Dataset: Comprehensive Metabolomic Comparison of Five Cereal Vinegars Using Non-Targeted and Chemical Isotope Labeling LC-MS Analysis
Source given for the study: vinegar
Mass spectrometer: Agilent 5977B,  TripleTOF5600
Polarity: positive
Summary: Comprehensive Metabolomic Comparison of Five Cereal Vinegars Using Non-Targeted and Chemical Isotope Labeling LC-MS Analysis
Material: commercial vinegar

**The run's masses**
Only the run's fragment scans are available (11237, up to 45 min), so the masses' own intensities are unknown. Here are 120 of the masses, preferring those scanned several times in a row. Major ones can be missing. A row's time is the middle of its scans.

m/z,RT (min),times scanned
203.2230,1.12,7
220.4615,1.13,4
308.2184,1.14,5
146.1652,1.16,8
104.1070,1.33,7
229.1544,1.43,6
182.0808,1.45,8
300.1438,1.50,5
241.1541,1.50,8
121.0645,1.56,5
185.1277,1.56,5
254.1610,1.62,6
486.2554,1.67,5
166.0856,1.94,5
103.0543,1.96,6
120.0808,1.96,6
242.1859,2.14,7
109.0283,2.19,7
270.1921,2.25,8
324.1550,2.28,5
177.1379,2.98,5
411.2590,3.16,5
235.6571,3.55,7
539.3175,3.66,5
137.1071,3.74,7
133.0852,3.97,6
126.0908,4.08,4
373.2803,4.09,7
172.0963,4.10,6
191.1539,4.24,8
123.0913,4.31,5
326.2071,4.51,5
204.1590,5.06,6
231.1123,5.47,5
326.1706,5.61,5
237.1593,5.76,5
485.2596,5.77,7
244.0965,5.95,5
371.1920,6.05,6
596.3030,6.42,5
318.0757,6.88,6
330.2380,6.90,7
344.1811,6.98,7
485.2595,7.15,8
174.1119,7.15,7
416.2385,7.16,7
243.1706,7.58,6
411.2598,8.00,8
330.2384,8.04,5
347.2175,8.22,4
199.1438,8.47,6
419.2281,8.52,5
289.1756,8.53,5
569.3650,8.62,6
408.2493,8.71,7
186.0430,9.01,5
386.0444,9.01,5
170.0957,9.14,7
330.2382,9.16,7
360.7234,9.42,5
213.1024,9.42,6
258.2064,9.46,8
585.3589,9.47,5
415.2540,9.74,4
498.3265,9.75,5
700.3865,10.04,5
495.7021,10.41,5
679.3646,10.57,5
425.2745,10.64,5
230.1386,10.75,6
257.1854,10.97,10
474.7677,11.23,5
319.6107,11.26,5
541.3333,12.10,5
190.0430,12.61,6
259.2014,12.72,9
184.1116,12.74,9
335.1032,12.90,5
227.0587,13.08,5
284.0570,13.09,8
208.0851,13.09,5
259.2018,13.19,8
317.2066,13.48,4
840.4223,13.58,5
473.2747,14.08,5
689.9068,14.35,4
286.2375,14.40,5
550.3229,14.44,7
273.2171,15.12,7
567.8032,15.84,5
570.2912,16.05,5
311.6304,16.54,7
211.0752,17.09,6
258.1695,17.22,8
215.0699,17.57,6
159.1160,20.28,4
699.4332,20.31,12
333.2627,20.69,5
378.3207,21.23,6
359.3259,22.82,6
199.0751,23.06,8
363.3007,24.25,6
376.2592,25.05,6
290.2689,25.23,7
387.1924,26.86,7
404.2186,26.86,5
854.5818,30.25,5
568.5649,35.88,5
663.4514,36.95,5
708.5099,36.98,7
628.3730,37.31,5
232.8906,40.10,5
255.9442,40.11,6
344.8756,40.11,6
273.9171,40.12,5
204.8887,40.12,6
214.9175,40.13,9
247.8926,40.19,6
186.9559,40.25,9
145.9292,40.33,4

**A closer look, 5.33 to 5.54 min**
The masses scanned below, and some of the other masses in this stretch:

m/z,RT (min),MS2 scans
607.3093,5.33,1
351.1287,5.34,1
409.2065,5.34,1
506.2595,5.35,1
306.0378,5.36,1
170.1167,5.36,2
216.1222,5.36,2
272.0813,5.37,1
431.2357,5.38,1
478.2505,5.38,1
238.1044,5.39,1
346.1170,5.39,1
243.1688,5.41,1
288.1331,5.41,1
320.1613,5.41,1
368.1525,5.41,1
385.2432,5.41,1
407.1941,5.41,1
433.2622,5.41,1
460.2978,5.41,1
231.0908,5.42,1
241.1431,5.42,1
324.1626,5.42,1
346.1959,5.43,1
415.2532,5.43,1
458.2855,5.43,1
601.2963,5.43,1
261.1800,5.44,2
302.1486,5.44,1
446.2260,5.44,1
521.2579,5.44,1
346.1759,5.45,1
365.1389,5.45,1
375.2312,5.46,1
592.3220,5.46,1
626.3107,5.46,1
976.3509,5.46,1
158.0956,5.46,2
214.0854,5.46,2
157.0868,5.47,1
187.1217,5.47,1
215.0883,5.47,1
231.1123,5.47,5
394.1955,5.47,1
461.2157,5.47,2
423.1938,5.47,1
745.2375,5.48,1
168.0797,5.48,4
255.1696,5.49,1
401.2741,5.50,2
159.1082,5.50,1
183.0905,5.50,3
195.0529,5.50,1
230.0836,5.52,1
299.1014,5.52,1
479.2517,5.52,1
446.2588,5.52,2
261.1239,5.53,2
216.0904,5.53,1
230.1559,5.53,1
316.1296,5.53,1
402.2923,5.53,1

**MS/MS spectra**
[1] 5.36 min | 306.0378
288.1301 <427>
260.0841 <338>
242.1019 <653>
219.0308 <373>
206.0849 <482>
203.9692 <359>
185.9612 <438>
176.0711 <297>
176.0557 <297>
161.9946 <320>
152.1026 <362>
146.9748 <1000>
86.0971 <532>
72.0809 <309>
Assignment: By mass alone: 86.0971 C5H12N+, 72.0809 C4H10N+. Possible markers: 86.0971 (leucine or isoleucine immonium).

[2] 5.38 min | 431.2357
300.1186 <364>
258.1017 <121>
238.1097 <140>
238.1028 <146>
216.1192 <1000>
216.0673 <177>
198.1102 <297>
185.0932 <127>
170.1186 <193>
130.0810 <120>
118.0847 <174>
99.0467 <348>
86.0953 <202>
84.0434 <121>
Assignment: The ion at 216.1192 would be the monomer if this is a proton-bound dimer. By mass alone: 170.1186 C9H16NO2+.

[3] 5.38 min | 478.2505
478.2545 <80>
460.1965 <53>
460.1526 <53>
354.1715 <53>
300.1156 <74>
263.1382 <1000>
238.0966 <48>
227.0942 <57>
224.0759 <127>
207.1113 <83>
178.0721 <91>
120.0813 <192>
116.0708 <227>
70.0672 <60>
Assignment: By mass alone: 120.0813 C8H10N+, 116.0708 C5H10NO2+. Possible markers: 120.0813 (phenylalanine immonium).

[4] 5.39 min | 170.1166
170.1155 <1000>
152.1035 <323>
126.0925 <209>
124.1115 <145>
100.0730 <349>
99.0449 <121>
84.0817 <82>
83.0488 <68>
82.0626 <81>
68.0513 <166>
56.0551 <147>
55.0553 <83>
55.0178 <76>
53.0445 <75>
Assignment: Mass differences fit CH2O2 to 124.1115. By mass alone: 126.0925 C7H12NO+, 99.0449 C5H7O2+, 84.0817 C5H10N+, 55.0178 C3H3O+. Possible markers: 84.0817 (lysine or pipecolate immonium).

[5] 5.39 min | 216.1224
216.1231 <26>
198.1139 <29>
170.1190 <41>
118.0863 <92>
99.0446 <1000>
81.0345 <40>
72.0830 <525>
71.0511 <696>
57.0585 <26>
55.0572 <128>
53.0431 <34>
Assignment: Tentative composition C10H18NO4+. Another ion of the same compound would help confirm this. Much of the strong signal is not assigned to this ion.

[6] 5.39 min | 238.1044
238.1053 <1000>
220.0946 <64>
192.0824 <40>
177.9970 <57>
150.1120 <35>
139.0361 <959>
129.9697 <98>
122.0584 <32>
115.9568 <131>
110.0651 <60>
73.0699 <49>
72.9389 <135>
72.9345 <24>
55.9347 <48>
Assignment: Ion C10H17NNaO4+, likely [M+Na]+ of C10H17NO4; structure open. Confidence 0.96. Likely class: Carboxylic acids and derivatives.
Candidates for C10H17NO4 [M+Na]+, with the chance of each: 51% 3-methyl-2-(4-oxopentanoylamino)butanoic acid, CC(=O)CCC(=O)NC(C(=O)O)C(C)C | 49% other
Peak formulas, by exact mass: 238.1053 = C10H17NNaO4+ (precursor) | 220.0946 = C10H15NNaO3+ (loss of H2O) | 139.0361 = C5H8NaO3+ (loss of C5H9NO)

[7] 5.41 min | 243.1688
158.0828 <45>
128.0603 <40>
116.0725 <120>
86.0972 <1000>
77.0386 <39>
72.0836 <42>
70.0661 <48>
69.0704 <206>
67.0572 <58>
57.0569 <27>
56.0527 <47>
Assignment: Ion C12H23N2O3+, likely [M+H]+ of C12H22N2O3; structure open. Confidence 0.81. Likely class: Carboxylic acids and derivatives.
Peak formulas, by exact mass: 86.0972 = C5H12N+ | 70.0661 = C4H8N+ | 69.0704 = C5H9+

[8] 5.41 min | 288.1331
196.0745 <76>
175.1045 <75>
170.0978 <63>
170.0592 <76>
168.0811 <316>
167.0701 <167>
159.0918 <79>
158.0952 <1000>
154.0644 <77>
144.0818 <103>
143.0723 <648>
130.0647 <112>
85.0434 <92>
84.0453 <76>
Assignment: Composition C15H18N3O3+; not identified further. Confidence 0.99. Likely class: Carboxylic acids and derivatives.
Peak formulas, by exact mass: 170.0978 = C12H12N+ | 170.0592 = C11H8NO+ | 168.0811 = C12H10N+ | 167.0701 = C9H11O3+ | 159.0918 = C10H11N2+ | 154.0644 = C11H8N+ | 144.0818 = C10H10N+ | 143.0723 = C10H9N+• | 130.0647 = C9H8N+ | 84.0453 = C4H6NO+

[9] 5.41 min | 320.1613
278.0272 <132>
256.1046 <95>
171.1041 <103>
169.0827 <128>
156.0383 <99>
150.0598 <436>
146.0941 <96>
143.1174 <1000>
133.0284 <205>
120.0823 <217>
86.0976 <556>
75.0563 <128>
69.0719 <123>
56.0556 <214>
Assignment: Ion C13H26N3O4S+, likely [M+H]+ of C13H25N3O4S; structure open. A better scan would help confirm this. Confidence 0.78.
Candidates for C13H25N3O4S [M+H]+, with the chance of each: 13% Gly-Ile-Met, CCC(C)C(NC(=O)CN)C(=O)NC(CCSC)C(=O)O | 87% other
Peak formulas, by exact mass: 171.1041 = C12H13N+• | 143.1174 = C7H15N2O+ | 133.0284 = C8H5O2+ | 86.0976 = C5H12N+ | 75.0563 = C2H7N2O+

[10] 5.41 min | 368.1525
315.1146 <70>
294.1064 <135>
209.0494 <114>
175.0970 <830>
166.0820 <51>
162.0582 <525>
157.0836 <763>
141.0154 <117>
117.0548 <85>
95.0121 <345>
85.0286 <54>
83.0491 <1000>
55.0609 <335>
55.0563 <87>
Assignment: By mass alone: 117.0548 C5H9O3+, 85.0286 C4H5O2+.

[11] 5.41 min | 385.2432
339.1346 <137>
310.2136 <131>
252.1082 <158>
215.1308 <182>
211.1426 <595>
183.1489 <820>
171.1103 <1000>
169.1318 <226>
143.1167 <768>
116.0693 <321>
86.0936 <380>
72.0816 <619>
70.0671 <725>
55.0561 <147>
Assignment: Tentative composition C18H33N4O5+. A better scan would help confirm this.

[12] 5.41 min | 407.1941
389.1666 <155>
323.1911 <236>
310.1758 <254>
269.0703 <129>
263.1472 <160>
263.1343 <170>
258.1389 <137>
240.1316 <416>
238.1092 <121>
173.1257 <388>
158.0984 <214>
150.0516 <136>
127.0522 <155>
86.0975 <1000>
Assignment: Ion C16H31N4O6S+, likely [M+H]+ of C16H30N4O6S; structure open. Confidence 0.88. Likely class: Polypeptides. A better scan would help confirm this.
Peak formulas, by exact mass: 310.1758 = C15H24N3O4+ | 238.1092 = C12H16NO4+ | 150.0516 = C3H8N3O4+ | 86.0975 = C5H12N+

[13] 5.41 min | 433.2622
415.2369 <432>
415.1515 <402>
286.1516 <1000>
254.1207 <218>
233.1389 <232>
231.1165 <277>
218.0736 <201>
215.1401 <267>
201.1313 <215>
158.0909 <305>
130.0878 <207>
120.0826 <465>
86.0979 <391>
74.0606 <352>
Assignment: By mass alone: 74.0606 C3H8NO+.

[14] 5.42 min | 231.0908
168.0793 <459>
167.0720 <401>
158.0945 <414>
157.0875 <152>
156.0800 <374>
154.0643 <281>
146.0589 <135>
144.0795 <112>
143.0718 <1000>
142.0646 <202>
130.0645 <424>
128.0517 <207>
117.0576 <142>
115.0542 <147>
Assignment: By mass alone: 115.0542 C9H7+.

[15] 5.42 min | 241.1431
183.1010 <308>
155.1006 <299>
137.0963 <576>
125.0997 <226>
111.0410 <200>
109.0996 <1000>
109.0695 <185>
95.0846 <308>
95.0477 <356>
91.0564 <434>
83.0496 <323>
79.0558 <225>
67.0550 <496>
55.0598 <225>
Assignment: Tentative composition C13H21O4+. Much of the strong signal is not assigned to this ion.

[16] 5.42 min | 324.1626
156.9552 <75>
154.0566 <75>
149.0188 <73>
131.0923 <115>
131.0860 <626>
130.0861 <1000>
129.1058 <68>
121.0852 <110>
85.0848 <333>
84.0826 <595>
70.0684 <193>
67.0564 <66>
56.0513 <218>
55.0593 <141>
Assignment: Mass differences fit C8H13NO5 to 121.0852. By mass alone: 131.0860 C10H11+, 121.0852 C5H13O3+.

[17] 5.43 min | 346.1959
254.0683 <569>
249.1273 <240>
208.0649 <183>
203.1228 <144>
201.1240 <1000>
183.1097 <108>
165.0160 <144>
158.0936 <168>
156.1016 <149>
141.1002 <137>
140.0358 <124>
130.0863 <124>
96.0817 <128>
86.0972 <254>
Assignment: Tentative composition C15H28N3O6+. Confidence 0.54.
Candidates for C15H27N3O6 [M+H]+, with the chance of each: 18% Leu-Asp-Val, CC(C)CC(N)C(=O)NC(CC(=O)O)C(=O)NC(C(=O)O)C(C)C | 9% Asp-Leu-Val, CC(C)CC(NC(=O)C(N)CC(=O)O)C(=O)NC(C(=O)O)C(C)C | 5% Asp-Ile-Val, CCC(C)C(NC(=O)C(N)CC(=O)O)C(=O)NC(C(=O)O)C(C)C | 68% other
Peak formulas, by exact mass: 201.1240 = C9H17N2O3+ | 158.0936 = C6H12N3O2+ | 156.1016 = C8H14NO2+ | 130.0863 = C6H12NO2+ | 96.0817 = C6H10N+ | 86.0972 = C5H12N+

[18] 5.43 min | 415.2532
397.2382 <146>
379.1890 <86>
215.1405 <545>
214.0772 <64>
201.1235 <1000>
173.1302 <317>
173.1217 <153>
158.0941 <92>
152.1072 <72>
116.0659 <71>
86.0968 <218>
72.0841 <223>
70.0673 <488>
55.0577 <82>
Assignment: Ion C19H35N4O6+, likely [M+H]+ of C19H34N4O6; structure open. A better scan would help confirm this. Confidence 0.92.
Peak formulas, by exact mass: 215.1405 = C10H19N2O3+ | 201.1235 = C9H17N2O3+ | 152.1072 = C9H14NO+ | 86.0968 = C5H12N+

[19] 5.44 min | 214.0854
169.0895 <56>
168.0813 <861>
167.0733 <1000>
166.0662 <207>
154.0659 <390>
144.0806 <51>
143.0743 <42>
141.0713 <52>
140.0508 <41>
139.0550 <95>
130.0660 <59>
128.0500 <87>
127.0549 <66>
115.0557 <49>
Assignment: Composition C13H12NO2+; not identified further. Confidence 1.00.
Peak formulas, by exact mass: 168.0813 = C12H10N+ (loss of CH2O2) | 167.0733 = C12H9N+• | 166.0662 = C12H8N+ (loss of CH4O2) | 154.0659 = C11H8N+ (loss of C2H4O2) | 144.0806 = C10H10N+ (loss of C3H2O2) | 140.0508 = C10H6N+ (loss of C3H6O2) | 139.0550 = C11H7+ (loss of C2H5NO2) | 130.0660 = C9H8N+ (loss of C4H4O2) | 128.0500 = C9H6N+ (loss of C4H6O2) | 127.0549 = C10H7+ (loss of C3H5NO2)

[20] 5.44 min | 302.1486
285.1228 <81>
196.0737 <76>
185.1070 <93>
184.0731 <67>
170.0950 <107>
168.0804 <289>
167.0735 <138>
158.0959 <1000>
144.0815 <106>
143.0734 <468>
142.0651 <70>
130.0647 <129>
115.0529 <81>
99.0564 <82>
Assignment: Ion C16H20N3O3+, likely [M+H]+ of C16H19N3O3; structure open. Confidence 0.96. Likely class: Harmala alkaloids.
Candidates for C16H19N3O3 [M+H]+, with the chance of each: 19% CC(NC(=O)C1Cc2c([nH]c3ccccc23)C(C)N1)C(=O)O (in silico) | 81% other
Peak formulas, by exact mass: 285.1228 = C16H17N2O3+ (loss of NH3) | 185.1070 = C12H13N2+ | 168.0804 = C12H10N+ | 167.0735 = C12H9N+• | 158.0959 = C11H12N+ | 144.0815 = C10H10N+ | 143.0734 = C10H9N+• | 142.0651 = C10H8N+ | 130.0647 = C9H8N+ | 99.0564 = C4H7N2O+

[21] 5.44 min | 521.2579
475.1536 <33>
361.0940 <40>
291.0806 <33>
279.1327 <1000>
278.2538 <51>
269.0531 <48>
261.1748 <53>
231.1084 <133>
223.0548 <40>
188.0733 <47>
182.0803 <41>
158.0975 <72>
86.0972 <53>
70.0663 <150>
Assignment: Ion C25H37N4O8+, likely [M+H]+ of C25H36N4O8; structure open. Confidence 0.95.
Peak formulas, by exact mass: 361.0940 = C18H17O8+ | 279.1327 = C14H19N2O4+ | 269.0531 = C9H9N4O6+ | 231.1084 = C8H15N4O4+ | 158.0975 = C11H12N+ | 86.0972 = C5H12N+ | 70.0663 = C4H8N+

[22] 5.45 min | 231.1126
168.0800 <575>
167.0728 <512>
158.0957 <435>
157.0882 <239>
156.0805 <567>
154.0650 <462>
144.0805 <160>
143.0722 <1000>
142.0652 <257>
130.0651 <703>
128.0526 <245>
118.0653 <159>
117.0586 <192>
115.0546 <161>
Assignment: C13H14N2O2, seen as [M+H]+. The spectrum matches Tetrahydroharman-3-carboxylic acid, CC1NC(C(=O)O)Cc2c1[nH]c1ccccc21 (MSI level 2). (Alkaloids and derivatives / Harmala alkaloids).
Peak formulas, by exact mass: 168.0800 = C12H10N+ (loss of CH5NO2) | 167.0728 = C12H9N+• | 158.0957 = C11H12N+ (loss of C2H3NO2) | 157.0882 = C11H11N+• | 156.0805 = C11H10N+ (loss of C2H5NO2) | 154.0650 = C11H8N+ (loss of C2H7NO2) | 144.0805 = C10H10N+ (loss of C3H5NO2) | 143.0722 = C10H9N+• | 142.0652 = C10H8N+ (loss of C3H7NO2) | 130.0651 = C9H8N+ indolylmethyl (quinolinium) | 118.0653 = C8H8N+ | 117.0586 = C8H7N+• | 115.0546 = C9H7+

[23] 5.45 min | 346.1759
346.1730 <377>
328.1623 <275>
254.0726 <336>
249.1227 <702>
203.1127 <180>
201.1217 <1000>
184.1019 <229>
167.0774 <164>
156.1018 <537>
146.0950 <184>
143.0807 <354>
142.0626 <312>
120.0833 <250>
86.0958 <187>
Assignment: Tentative composition C18H24N3O4+.

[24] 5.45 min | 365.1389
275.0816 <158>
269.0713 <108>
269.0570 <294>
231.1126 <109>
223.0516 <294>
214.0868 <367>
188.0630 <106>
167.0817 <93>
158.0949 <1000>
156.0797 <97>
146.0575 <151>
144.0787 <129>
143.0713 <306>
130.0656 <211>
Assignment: By mass alone: 143.0713 C7H11O3+, 130.0656 C9H8N+. Possible markers: 130.0656 (indole methylene).

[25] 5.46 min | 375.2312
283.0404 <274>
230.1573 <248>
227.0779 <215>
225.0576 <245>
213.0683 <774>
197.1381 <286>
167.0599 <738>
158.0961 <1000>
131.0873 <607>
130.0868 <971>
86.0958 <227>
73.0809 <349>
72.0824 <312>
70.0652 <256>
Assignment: By mass alone: 158.0961 C11H12N+, 130.0868 C6H12NO2+, 86.0958 C5H12N+, 70.0652 C4H8N+. Possible markers: 86.0958 (leucine or isoleucine immonium), 70.0652 (proline immonium).

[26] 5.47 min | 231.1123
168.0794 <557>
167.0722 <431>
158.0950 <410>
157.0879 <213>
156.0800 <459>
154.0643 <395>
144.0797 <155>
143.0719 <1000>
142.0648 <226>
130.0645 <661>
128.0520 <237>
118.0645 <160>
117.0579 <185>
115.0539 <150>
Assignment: C13H14N2O2, seen as [M+H]+. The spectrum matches Tetrahydroharman-3-carboxylic acid, CC1NC(C(=O)O)Cc2c1[nH]c1ccccc21 (MSI level 2). Class: Harmala alkaloids.
Peak formulas, by exact mass: 167.0722 = C12H9N+• | 157.0879 = C11H11N+• | 156.0800 = C11H10N+ (loss of C2H5NO2) | 154.0643 = C11H8N+ (loss of C2H7NO2) | 142.0648 = C10H8N+ (loss of C3H7NO2) | 130.0645 = C9H8N+ indolylmethyl (quinolinium) | 118.0645 = C8H8N+ | 117.0579 = C8H7N+• | 115.0539 = C9H7+

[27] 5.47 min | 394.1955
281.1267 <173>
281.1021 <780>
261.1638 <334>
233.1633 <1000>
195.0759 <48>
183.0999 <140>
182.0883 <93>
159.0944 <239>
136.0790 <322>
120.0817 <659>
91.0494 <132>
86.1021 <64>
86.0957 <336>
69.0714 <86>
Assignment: By mass alone: 120.0817 C8H10N+, 86.0957 C5H12N+. Possible markers: 120.0817 (phenylalanine immonium), 86.0957 (leucine or isoleucine immonium).

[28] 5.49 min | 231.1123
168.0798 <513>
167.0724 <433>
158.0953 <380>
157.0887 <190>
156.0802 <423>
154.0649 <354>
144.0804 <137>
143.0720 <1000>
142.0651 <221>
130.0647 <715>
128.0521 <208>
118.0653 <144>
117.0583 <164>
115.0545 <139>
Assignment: Level 2: Tetrahydroharman-3-carboxylic acid | C13H14N2O2 | [M+H]+ | CC1NC(C(=O)O)Cc2c1[nH]c1ccccc21. Class: Harmala alkaloids.
Peak formulas, by exact mass: 167.0724 = C12H9N+• | 157.0887 = C11H11N+• | 156.0802 = C11H10N+ (loss of C2H5NO2) | 154.0649 = C11H8N+ (loss of C2H7NO2) | 144.0804 = C10H10N+ (loss of C3H5NO2) | 142.0651 = C10H8N+ (loss of C3H7NO2) | 130.0647 = C9H8N+ indolylmethyl (quinolinium) | 118.0653 = C8H8N+ | 117.0583 = C8H7N+• | 115.0545 = C9H7+

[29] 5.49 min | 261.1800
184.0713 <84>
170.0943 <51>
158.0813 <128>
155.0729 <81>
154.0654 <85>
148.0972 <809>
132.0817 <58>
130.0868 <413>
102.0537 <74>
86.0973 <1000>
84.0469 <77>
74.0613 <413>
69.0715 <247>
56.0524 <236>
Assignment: Ion C12H25N2O4+, likely [M+H]+ of C12H24N2O4; structure open. Confidence 0.98. Likely class: Carboxylic acids and derivatives.
Candidates for C12H24N2O4 [M+H]+, with the chance of each: 20% CCOC(=O)C(NC(=O)C(N)C(C)CC)C(C)O (in silico) | 80% other
Peak formulas, by exact mass: 158.0813 = C7H12NO3+ | 148.0972 = C6H14NO3+ | 132.0817 = C9H10N+ | 130.0868 = C6H12NO2+ | 86.0973 = C5H12N+

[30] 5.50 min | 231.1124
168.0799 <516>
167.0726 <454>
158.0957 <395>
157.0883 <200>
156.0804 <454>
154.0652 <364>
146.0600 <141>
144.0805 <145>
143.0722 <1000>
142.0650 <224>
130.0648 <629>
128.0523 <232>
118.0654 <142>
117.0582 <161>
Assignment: Neutral formula C13H14N2O2 ([M+H]+); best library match Tetrahydroharman-3-carboxylic acid, SMILES OC(=O)C1Cc2c([nH]c3ccccc23)C(C)N1. Belongs to Alkaloids and derivatives > Harmala alkaloids.
Peak formulas, by exact mass: 168.0799 = C12H10N+ (loss of CH5NO2) | 167.0726 = C12H9N+• | 158.0957 = C11H12N+ (loss of C2H3NO2) | 157.0883 = C11H11N+• | 156.0804 = C11H10N+ (loss of C2H5NO2) | 154.0652 = C11H8N+ (loss of C2H7NO2) | 146.0600 = C9H8NO+ (loss of C4H7NO) | 144.0805 = C10H10N+ (loss of C3H5NO2) | 143.0722 = C10H9N+• | 142.0650 = C10H8N+ (loss of C3H7NO2) | 130.0648 = C9H8N+ indolylmethyl (quinolinium) | 118.0654 = C8H8N+ | 117.0582 = C8H7N+•

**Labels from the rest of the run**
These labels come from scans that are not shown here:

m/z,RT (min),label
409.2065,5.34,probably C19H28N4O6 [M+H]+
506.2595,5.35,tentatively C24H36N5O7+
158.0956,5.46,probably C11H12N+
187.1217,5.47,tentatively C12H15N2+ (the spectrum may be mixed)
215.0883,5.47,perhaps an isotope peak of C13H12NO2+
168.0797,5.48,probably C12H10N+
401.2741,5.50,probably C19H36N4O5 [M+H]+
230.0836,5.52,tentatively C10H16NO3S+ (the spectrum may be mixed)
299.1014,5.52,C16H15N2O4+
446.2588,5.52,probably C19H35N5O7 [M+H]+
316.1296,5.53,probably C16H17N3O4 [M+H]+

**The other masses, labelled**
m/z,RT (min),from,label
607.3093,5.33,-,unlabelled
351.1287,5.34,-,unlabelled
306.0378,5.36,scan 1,unlabelled
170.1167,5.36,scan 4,unlabelled
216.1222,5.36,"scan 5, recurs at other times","tentatively C10H18NO4+ (the spectrum may be mixed) (perhaps background, or a peak's tail)"
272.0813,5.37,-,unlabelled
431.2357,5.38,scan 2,unlabelled
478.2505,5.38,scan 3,unlabelled
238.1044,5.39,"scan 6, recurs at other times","probably C10H17NO4 [M+Na]+ (perhaps background, or a peak's tail)"
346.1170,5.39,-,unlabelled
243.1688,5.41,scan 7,probably C12H22N2O3 [M+H]+
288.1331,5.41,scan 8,C15H18N3O3+
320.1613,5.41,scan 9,probably C13H25N3O4S [M+H]+
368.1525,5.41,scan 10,unlabelled
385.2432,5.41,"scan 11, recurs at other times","tentatively C18H33N4O5+ (perhaps background, or a peak's tail)"
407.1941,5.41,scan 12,probably C16H30N4O6S [M+H]+
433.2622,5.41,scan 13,unlabelled
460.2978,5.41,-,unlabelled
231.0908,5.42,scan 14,unlabelled
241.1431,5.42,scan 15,tentatively C13H21O4+ (the spectrum may be mixed)
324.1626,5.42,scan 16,unlabelled
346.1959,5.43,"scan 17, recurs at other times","tentatively C15H28N3O6+ (perhaps background, or a peak's tail)"
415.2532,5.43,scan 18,probably C19H34N4O6 [M+H]+
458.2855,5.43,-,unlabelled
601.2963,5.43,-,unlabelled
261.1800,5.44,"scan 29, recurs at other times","probably C12H24N2O4 [M+H]+ (perhaps background, or a peak's tail)"
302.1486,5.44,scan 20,probably C16H19N3O3 [M+H]+
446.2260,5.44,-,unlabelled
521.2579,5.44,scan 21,probably C25H36N4O8 [M+H]+
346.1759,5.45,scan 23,tentatively C18H24N3O4+
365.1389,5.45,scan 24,unlabelled
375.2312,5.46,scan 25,unlabelled
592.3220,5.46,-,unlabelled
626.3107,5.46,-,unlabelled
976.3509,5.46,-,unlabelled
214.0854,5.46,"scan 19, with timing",probably [M+H-NH3]+ of the molecule that gives 231.1123 (putatively Tetrahydroharman-3-carboxylic acid)
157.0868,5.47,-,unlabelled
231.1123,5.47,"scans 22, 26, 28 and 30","putatively Tetrahydroharman-3-carboxylic acid, C13H14N2O2 [M+H]+"
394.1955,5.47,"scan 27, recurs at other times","unlabelled (perhaps background, or a peak's tail)"
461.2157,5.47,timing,probably [2M+H]+ of the molecule that gives 231.1123 (putatively Tetrahydroharman-3-carboxylic acid)
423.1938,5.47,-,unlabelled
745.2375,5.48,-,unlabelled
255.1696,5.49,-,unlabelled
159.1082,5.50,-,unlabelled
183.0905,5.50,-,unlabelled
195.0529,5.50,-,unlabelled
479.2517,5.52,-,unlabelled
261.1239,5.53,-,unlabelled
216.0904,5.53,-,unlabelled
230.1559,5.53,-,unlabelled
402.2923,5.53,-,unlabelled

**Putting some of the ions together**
- At 5.47 min, 3 masses probably come from one molecule, putatively Tetrahydroharman-3-carboxylic acid (C13H14N2O2): 231.1123 [M+H]+, 461.2157 [2M+H]+ and 214.0854 [M+H-NH3]+.